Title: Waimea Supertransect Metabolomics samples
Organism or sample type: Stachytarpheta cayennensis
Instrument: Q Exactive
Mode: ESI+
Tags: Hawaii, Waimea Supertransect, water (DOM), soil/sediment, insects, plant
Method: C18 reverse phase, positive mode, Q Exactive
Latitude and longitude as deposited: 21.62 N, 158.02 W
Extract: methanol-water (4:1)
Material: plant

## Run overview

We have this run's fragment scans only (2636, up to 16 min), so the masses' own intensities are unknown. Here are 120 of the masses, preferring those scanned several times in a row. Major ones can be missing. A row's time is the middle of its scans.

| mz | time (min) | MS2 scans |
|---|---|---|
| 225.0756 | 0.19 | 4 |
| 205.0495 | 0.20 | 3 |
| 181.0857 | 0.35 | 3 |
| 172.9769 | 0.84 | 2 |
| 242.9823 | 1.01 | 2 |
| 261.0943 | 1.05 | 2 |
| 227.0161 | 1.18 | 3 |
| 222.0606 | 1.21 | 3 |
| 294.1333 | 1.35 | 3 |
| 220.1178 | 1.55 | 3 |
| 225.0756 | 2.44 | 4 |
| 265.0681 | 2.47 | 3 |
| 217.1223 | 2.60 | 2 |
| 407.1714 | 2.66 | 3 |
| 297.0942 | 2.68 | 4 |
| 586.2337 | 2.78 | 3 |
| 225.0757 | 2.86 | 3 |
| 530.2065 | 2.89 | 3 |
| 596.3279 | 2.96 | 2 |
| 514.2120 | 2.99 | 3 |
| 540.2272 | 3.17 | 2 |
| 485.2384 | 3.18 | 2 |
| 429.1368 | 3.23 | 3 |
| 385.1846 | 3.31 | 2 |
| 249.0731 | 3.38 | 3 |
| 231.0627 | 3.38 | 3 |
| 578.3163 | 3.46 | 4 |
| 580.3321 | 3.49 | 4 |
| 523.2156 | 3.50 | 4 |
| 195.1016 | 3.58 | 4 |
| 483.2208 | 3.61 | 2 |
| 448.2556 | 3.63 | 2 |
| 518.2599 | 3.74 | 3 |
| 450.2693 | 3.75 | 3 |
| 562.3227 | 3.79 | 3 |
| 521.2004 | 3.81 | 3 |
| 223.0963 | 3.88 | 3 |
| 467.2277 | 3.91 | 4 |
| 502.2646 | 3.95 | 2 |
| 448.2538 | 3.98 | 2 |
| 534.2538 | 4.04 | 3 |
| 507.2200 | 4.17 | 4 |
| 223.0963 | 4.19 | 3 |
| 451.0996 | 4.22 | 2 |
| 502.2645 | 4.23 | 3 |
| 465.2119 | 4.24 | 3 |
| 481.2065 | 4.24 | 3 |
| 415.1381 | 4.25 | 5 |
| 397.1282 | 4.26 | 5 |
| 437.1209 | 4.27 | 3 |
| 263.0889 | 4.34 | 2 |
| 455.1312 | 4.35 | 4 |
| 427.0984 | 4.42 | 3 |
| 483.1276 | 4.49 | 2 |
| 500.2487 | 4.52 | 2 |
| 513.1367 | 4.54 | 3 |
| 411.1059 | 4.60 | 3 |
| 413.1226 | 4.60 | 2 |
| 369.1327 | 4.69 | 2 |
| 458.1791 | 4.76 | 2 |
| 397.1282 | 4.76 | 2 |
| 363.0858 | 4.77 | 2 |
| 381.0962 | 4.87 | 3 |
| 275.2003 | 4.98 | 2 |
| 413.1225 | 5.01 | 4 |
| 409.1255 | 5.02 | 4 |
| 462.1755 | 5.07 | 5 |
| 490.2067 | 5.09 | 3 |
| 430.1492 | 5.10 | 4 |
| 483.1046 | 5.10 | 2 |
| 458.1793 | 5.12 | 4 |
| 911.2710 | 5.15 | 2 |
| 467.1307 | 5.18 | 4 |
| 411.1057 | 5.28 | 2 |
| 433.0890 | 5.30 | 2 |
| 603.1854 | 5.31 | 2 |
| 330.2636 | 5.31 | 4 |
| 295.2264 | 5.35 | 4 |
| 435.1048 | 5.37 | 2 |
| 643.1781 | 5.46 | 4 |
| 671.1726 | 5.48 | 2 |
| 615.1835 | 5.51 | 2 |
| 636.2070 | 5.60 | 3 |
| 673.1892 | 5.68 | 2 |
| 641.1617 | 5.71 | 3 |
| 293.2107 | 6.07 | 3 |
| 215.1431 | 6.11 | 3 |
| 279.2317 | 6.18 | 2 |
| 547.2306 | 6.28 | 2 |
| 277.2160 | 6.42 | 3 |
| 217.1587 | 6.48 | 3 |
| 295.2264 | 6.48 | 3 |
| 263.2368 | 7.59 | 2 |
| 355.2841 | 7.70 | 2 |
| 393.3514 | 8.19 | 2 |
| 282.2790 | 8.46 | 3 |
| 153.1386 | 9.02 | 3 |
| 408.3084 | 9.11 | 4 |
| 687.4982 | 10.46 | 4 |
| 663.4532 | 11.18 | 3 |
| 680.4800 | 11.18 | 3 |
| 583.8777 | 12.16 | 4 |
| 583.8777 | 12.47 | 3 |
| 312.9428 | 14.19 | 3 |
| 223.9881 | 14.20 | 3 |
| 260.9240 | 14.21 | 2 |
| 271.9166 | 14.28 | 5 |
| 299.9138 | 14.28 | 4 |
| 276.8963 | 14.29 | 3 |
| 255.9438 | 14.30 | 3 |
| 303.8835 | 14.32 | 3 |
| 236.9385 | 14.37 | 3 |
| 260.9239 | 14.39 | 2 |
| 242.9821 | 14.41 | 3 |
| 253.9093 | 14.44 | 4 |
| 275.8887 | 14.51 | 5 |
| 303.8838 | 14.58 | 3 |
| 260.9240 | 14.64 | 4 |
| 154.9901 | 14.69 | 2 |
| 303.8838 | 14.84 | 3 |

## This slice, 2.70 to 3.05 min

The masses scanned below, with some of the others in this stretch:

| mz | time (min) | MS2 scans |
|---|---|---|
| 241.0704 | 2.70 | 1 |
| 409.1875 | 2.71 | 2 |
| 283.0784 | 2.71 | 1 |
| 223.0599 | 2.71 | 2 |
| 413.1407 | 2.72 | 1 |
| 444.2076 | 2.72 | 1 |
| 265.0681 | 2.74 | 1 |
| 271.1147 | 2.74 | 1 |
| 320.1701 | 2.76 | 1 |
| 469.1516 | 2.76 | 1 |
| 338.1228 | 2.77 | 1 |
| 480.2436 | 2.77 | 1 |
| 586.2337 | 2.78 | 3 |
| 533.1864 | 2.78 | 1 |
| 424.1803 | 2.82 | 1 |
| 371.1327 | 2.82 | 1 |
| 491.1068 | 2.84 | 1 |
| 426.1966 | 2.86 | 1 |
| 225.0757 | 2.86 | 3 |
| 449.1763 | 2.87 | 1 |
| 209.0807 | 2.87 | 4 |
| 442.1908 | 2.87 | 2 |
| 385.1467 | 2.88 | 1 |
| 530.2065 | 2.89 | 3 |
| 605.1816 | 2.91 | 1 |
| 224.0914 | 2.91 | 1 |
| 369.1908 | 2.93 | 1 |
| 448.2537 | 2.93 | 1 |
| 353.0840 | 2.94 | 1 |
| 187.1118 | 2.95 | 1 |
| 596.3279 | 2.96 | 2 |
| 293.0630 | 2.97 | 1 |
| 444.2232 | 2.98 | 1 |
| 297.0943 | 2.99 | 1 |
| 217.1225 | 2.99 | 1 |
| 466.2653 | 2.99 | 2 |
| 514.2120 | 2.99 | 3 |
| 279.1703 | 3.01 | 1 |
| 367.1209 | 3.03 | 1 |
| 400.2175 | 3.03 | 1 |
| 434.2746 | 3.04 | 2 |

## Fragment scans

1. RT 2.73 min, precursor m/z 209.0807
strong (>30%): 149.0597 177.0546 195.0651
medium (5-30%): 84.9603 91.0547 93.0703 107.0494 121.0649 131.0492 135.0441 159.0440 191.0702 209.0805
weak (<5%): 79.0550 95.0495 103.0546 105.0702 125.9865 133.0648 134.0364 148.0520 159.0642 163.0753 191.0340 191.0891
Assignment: The ion is C11H13O4+. (p = 1.00).
Peaks:
- 209.0805 C11H13O4+ precursor
- 195.0651 C10H11O4+ loss of CH2
- 191.0702 C11H11O3+ loss of H2O
- 177.0546 C10H9O3+ loss of CH4O
- 159.0440 C10H7O2+
- 149.0597 C9H9O2+ loss of C2H4O2
- 135.0441 C8H7O2+ loss of C3H6O2
- 131.0492 C9H7O+ loss of C2H6O3
- 121.0649 C8H9O+ loss of C3H4O3
- 107.0494 C7H7O+ loss of C4H6O3
- 93.0703 C7H9+ loss of C4H4O4
- 91.0547 C7H7+ loss of C4H6O4

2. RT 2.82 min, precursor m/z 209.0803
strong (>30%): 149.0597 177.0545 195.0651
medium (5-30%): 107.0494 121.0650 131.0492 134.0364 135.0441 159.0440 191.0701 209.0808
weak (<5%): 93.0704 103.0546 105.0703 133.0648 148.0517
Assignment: The ion is C11H13O4+. May be an in-source fragment. (p = 1.00).
Peaks:
- 209.0808 C11H13O4+ precursor
- 195.0651 C10H11O4+ loss of CH2
- 191.0701 C11H11O3+ loss of H2O
- 177.0545 C10H9O3+ loss of CH4O
- 159.0440 C10H7O2+
- 149.0597 C9H9O2+ loss of C2H4O2
- 135.0441 C8H7O2+ loss of C3H6O2
- 133.0648 C9H9O+ loss of C2H4O3
- 131.0492 C9H7O+ loss of C2H6O3
- 121.0650 C8H9O+ loss of C3H4O3
- 107.0494 C7H7O+ loss of C4H6O3

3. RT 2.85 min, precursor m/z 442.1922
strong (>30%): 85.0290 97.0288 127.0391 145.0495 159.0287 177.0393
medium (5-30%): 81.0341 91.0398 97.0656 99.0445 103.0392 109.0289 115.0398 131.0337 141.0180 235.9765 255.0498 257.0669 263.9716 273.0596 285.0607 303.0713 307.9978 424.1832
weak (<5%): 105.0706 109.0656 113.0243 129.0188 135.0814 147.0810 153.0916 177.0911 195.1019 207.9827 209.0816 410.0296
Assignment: Ion C17H32NO12+, likely [M+NH4]+ of C17H28O12; structure open. (p = 0.94).
Peaks:
- 424.1832 C17H30NO11+ loss of H2O
- 195.1019 C11H15O3+
- 177.0911 C11H13O2+
- 177.0393 C6H9O6+
- 159.0287 C6H7O5+
- 153.0916 C9H13O2+
- 145.0495 C6H9O4+
- 141.0180 C6H5O4+
- 135.0814 C9H11O+
- 131.0337 C5H7O4+
- 129.0188 C5H5O4+
- 127.0391 C6H7O3+
- 115.0398 C5H7O3+
- 113.0243 C5H5O3+
- 109.0289 C6H5O2+
- 103.0392 C4H7O3+
- 99.0445 C5H7O2+
- 97.0656 C6H9O+
- 97.0288 C5H5O2+
- 91.0398 C3H7O3+
- 85.0290 C4H5O2+
- 81.0341 C5H5O+

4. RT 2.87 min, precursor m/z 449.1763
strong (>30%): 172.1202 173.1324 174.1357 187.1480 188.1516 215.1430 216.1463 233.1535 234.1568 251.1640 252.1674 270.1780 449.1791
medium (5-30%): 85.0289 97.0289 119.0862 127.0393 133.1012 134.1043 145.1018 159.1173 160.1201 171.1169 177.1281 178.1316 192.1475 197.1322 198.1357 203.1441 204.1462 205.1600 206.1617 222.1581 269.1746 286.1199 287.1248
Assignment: Precursor loses C6H10O5 to 287.1248. Low-mass fragments fit 173.1324 C13H17+, 171.1169 C13H15+, 159.1173 C12H15+, 145.1018 C11H13+, 133.1012 C10H13+, 127.0393 C6H7O3+, 119.0862 C9H11+, 97.0289 C5H5O2+, 85.0289 C4H5O2+. No formula scored well. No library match.

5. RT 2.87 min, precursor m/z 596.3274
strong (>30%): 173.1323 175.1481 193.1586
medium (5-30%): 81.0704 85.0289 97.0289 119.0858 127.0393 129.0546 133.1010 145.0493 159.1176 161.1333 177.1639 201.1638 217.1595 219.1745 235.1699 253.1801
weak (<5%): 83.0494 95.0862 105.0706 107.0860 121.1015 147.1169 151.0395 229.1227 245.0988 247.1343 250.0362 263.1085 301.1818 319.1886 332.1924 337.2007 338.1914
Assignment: Ion C27H50NO13+, likely [M+NH4]+ of C27H46O13; structure open. (p = 0.98).
Peaks:
- 253.1801 C15H25O3+
- 235.1699 C15H23O2+
- 219.1745 C15H23O+
- 217.1595 C15H21O+
- 201.1638 C15H21+
- 193.1586 C13H21O+
- 177.1639 C13H21+
- 175.1481 C13H19+
- 173.1323 C13H17+
- 161.1333 C12H17+
- 159.1176 C12H15+
- 147.1169 C11H15+
- 145.0493 C6H9O4+
- 133.1010 C10H13+
- 129.0546 C6H9O3+
- 127.0393 C6H7O3+
- 119.0858 C9H11+
- 105.0706 C8H9+
- 97.0289 C5H5O2+
- 95.0862 C7H11+
- 85.0289 C4H5O2+
- 81.0704 C6H9+

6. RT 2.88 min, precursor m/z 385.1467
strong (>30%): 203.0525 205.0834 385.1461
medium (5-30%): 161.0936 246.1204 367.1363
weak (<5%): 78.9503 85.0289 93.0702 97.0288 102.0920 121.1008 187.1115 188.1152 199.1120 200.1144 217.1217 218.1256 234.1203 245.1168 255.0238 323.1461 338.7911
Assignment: [M+Na]+ of C16H26O9; probably CC1=C(COC2OC(CO)C(O)C(O)C2O)C(C(CO)C(=O)O)CC1 or a near isomer. (p = 0.77).
Peaks:
- 385.1461 C16H26NaO9+ precursor
- 367.1363 C16H24NaO8+ loss of H2O
- 245.1168 C15H17O3+
- 205.0834 C10H14NaO3+ loss of C6H12O6
- 203.0525 C6H12NaO6+ loss of C10H14O3
- 187.1115 C13H15O+
- 161.0936 C9H14NaO+
- 121.1008 C9H13+
- 93.0702 C7H9+

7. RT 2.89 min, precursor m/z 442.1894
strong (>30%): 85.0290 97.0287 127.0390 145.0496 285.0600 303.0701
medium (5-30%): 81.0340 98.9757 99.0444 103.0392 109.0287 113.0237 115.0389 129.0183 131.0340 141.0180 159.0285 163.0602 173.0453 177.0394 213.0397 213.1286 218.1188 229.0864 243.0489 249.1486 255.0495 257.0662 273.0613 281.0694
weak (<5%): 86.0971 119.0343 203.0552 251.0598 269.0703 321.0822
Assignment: Ion C17H32NO12+, likely [M+NH4]+ of C17H28O12; structure open. (p = 0.94).
Peaks:
- 249.1486 C15H21O3+
- 229.0864 C14H13O3+
- 218.1188 C13H16NO2+
- 213.1286 C15H17O+
- 213.0397 C9H9O6+
- 203.0552 C8H11O6+
- 177.0394 C6H9O6+
- 173.0453 C7H9O5+
- 163.0602 C6H11O5+
- 159.0285 C6H7O5+
- 145.0496 C6H9O4+
- 141.0180 C6H5O4+
- 131.0340 C5H7O4+
- 129.0183 C5H5O4+
- 127.0390 C6H7O3+
- 119.0343 C4H7O4+
- 115.0389 C5H7O3+
- 113.0237 C5H5O3+
- 109.0287 C6H5O2+
- 103.0392 C4H7O3+
- 99.0444 C5H7O2+
- 97.0287 C5H5O2+
- 85.0290 C4H5O2+
- 81.0340 C5H5O+

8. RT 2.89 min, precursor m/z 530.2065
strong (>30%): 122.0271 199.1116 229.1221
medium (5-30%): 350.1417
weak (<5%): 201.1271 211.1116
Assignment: Ion C24H36NO10S+, likely [M+H]+ of C24H35NO10S; structure open. (p = 0.86). Class: Organooxygen compounds.
Peaks:
- 350.1417 C18H24NO4S+ loss of C6H12O6
- 229.1221 C15H17O2+
- 199.1116 C14H15O+
- 122.0271 C3H8NO2S+

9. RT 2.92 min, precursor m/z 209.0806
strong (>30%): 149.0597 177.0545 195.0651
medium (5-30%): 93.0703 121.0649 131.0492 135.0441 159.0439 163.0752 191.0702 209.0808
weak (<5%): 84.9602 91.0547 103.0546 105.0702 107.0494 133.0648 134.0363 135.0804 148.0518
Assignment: The ion is C11H13O4+. May be an in-source fragment. (p = 1.00).
Peaks:
- 209.0808 C11H13O4+ precursor
- 195.0651 C10H11O4+ loss of CH2
- 191.0702 C11H11O3+ loss of H2O
- 177.0545 C10H9O3+ loss of CH4O
- 163.0752 C10H11O2+ loss of CH2O2
- 159.0439 C10H7O2+
- 149.0597 C9H9O2+ loss of C2H4O2
- 135.0804 C9H11O+ loss of C2H2O3
- 135.0441 C8H7O2+ loss of C3H6O2
- 131.0492 C9H7O+ loss of C2H6O3
- 121.0649 C8H9O+ loss of C3H4O3
- 107.0494 C7H7O+ loss of C4H6O3
- 105.0702 C8H9+ loss of C3H4O4
- 103.0546 C8H7+ loss of C3H6O4
- 93.0703 C7H9+ loss of C4H4O4
- 91.0547 C7H7+ loss of C4H6O4

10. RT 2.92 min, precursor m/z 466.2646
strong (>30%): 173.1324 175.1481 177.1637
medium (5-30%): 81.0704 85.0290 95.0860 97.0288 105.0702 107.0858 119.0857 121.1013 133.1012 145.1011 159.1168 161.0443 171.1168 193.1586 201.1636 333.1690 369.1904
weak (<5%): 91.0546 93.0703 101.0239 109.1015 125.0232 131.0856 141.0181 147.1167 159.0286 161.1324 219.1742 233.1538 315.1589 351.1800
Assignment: Ion formula probably C21H40NO10+. (p = 0.59).
Peaks:
- 369.1904 C19H29O7+
- 351.1800 C19H27O6+
- 219.1742 C15H23O+
- 201.1636 C15H21+
- 193.1586 C13H21O+
- 177.1637 C13H21+
- 175.1481 C13H19+
- 173.1324 C13H17+
- 171.1168 C13H15+
- 161.0443 C6H9O5+
- 159.1168 C12H15+
- 145.1011 C11H13+
- 133.1012 C10H13+
- 121.1013 C9H13+
- 119.0857 C9H11+
- 107.0858 C8H11+
- 105.0702 C8H9+
- 97.0288 C5H5O2+
- 95.0860 C7H11+
- 85.0290 C4H5O2+
- 81.0704 C6H9+

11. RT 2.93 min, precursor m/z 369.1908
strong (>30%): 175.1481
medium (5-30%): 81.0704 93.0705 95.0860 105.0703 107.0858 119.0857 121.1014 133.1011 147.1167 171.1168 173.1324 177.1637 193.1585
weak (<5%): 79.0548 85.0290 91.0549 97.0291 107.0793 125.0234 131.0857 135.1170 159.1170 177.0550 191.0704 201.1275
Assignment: The ion is C19H29O7+. (p = 0.99).
Peaks:
- 193.1585 C13H21O+ loss of C6H8O6
- 177.1637 C13H21+ loss of C6H8O7
- 175.1481 C13H19+ loss of C6H10O7
- 173.1324 C13H17+ loss of C6H12O7
- 171.1168 C13H15+ loss of C6H14O7
- 147.1167 C11H15+
- 133.1011 C10H13+
- 121.1014 C9H13+
- 119.0857 C9H11+
- 107.0858 C8H11+
- 105.0703 C8H9+
- 95.0860 C7H11+
- 93.0705 C7H9+
- 81.0704 C6H9+

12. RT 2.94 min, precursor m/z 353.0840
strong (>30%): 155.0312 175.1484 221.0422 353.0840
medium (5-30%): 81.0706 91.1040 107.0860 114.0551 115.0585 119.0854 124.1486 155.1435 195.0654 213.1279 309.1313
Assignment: Ion C14H18NaO9+, likely [M+Na]+ of C14H18O9; structure open. A better scan would help confirm this. (p = 0.92).
Peaks:
- 353.0840 C14H18NaO9+ precursor
- 221.0422 C9H10NaO5+ loss of C5H8O4
- 195.0654 C10H11O4+ loss of C4H7NaO5
- 155.0312 C5H8NaO4+ loss of C9H10O5
- 119.0854 C9H11+
- 107.0860 C8H11+
- 81.0706 C6H9+

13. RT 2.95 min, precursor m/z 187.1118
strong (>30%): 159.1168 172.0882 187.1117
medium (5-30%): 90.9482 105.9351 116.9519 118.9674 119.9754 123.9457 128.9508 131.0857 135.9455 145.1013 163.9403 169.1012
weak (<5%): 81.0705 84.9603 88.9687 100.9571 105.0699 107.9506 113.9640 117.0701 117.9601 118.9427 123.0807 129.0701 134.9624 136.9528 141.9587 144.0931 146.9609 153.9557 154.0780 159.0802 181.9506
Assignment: Ion formula probably C13H15O+. (p = 0.53).
Peaks:
- 187.1117 C13H15O+ precursor
- 172.0882 C12H12O+•
- 169.1012 C13H13+ loss of H2O
- 159.1168 C12H15+ loss of CO
- 159.0802 C11H11O+ loss of C2H4
- 145.1013 C11H13+ loss of C2H2O
- 131.0857 C10H11+ loss of C3H4O
- 129.0701 C10H9+ loss of C3H6O
- 117.0701 C9H9+ loss of C4H6O
- 105.0699 C8H9+ loss of C5H6O

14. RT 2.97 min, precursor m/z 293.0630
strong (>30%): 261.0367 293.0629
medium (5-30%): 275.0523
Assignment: Ion C12H14NaO7+, likely [M+Na]+ of C12H14O7; structure open. (p = 0.84).
Peaks:
- 293.0629 C12H14NaO7+ precursor
- 275.0523 C12H12NaO6+ loss of H2O
- 261.0367 C11H10NaO6+ loss of CH4O

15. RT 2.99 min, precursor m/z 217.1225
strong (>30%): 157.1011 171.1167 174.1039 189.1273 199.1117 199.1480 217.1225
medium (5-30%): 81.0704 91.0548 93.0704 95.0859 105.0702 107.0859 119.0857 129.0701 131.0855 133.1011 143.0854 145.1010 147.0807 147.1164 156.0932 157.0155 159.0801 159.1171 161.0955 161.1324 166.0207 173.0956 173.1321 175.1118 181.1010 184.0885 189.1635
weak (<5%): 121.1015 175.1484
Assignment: The ion is C14H17O2+. (p = 1.00).
Peaks:
- 217.1225 C14H17O2+ precursor
- 199.1117 C14H15O+ loss of H2O
- 189.1273 C13H17O+ loss of CO
- 184.0885 C13H12O+•
- 181.1010 C14H13+ loss of 2 H2O
- 175.1118 C12H15O+ loss of C2H2O
- 174.1039 C12H14O+•
- 173.1321 C13H17+ loss of CO2
- 173.0956 C12H13O+ loss of C2H4O
- 171.1167 C13H15+ loss of CH2O2
- 161.1324 C12H17+ loss of C2O2
- 161.0955 C11H13O+ loss of C3H4O
- 159.1171 C12H15+ loss of C2H2O2
- 159.0801 C11H11O+ loss of C3H6O
- 157.1011 C12H13+ loss of C2H4O2
- 156.0932 C12H12+•
- 147.1164 C11H15+ loss of C3H2O2
- 147.0807 C10H11O+ loss of C4H6O
- 145.1010 C11H13+ loss of C3H4O2
- 143.0854 C11H11+ loss of C3H6O2
- 133.1011 C10H13+ loss of C4H4O2
- 131.0855 C10H11+ loss of C4H6O2
- 129.0701 C10H9+ loss of C4H8O2
- 121.1015 C9H13+ loss of C5H4O2
- 119.0857 C9H11+ loss of C5H6O2
- 107.0859 C8H11+ loss of C6H6O2
- 105.0702 C8H9+ loss of C6H8O2
- 95.0859 C7H11+ loss of C7H6O2
- 93.0704 C7H9+ loss of C7H8O2
- 91.0548 C7H7+ loss of C7H10O2
- 81.0704 C6H9+ loss of C8H8O2

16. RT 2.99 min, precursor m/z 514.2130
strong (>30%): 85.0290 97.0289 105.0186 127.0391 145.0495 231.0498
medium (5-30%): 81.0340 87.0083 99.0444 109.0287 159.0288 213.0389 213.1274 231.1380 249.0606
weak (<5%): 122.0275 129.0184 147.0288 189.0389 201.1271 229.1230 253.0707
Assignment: Ion C20H36NO14+, likely [M+NH4]+ of C20H32O14; structure open. (p = 0.95).
Peaks:
- 249.0606 C9H13O8+
- 231.1380 C15H19O2+
- 231.0498 C9H11O7+
- 213.1274 C15H17O+
- 213.0389 C9H9O6+
- 159.0288 C6H7O5+
- 145.0495 C6H9O4+
- 127.0391 C6H7O3+
- 109.0287 C6H5O2+
- 105.0186 C3H5O4+
- 99.0444 C5H7O2+
- 97.0289 C5H5O2+
- 87.0083 C3H3O3+
- 85.0290 C4H5O2+
- 81.0340 C5H5O+

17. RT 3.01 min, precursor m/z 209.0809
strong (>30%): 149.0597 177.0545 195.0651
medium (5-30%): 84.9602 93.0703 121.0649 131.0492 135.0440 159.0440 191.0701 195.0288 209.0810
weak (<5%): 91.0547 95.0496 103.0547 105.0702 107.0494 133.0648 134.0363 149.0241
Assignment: The ion is C11H13O4+. (p = 1.00).
Peaks:
- 209.0810 C11H13O4+ precursor
- 195.0651 C10H11O4+ loss of CH2
- 191.0701 C11H11O3+ loss of H2O
- 177.0545 C10H9O3+ loss of CH4O
- 159.0440 C10H7O2+
- 149.0597 C9H9O2+ loss of C2H4O2
- 135.0440 C8H7O2+ loss of C3H6O2
- 131.0492 C9H7O+ loss of C2H6O3
- 121.0649 C8H9O+ loss of C3H4O3
- 107.0494 C7H7O+ loss of C4H6O3
- 93.0703 C7H9+ loss of C4H4O4
- 91.0547 C7H7+ loss of C4H6O4

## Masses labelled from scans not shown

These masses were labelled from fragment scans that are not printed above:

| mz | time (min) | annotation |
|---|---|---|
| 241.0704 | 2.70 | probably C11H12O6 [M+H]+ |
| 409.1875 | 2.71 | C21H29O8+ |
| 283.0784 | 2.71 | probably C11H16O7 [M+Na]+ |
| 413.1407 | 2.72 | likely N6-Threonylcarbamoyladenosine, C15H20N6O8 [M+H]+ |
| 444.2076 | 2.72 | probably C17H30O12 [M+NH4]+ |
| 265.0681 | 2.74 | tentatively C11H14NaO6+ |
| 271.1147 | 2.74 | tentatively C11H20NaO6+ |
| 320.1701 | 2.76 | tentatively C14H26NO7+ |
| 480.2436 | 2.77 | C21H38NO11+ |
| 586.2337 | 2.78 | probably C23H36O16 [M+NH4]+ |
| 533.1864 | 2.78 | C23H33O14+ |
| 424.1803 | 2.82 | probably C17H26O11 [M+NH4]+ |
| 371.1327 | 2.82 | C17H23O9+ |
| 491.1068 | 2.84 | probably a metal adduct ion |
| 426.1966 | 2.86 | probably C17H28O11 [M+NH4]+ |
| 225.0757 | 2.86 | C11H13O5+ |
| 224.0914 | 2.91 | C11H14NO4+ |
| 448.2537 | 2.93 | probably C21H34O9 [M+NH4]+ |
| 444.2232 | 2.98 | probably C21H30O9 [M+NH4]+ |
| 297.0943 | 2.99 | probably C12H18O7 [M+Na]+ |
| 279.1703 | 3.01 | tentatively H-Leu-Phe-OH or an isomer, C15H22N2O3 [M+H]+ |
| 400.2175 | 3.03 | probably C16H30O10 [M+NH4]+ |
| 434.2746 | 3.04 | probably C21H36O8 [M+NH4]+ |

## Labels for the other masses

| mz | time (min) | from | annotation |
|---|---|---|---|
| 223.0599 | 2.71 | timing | probably [M+H-H2O]+ of the molecule that gives 241.0704 (C11H12O6) |
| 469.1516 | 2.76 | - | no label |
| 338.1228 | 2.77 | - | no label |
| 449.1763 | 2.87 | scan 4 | no label |
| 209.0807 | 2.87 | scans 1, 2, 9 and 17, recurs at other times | C11H13O4+ (perhaps background, or a peak's tail) |
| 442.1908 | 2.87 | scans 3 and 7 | probably C17H28O12 [M+NH4]+ |
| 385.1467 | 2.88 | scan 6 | likely CC1=C(COC2OC(CO)C(O)C(O)C2O)C(C(CO)C(=O)O)CC1 or an isomer, C16H26O9 [M+Na]+ |
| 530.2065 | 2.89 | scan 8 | probably C24H35NO10S [M+H]+ |
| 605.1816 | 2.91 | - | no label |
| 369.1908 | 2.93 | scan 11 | C19H29O7+ |
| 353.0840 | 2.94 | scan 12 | probably C14H18O9 [M+Na]+ |
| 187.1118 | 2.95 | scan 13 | tentatively C13H15O+ |
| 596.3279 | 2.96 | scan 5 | probably C27H46O13 [M+NH4]+ |
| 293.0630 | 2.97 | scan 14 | probably C12H14O7 [M+Na]+ |
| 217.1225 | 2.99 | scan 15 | C14H17O2+ |
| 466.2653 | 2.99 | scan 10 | tentatively C21H40NO10+ |
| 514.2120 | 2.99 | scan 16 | probably C20H32O14 [M+NH4]+ |
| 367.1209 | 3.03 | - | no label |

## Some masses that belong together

- At 2.70 min, 2 masses probably come from one molecule, C11H12O6: 241.0704 [M+H]+ and 223.0599 [M+H-H2O]+.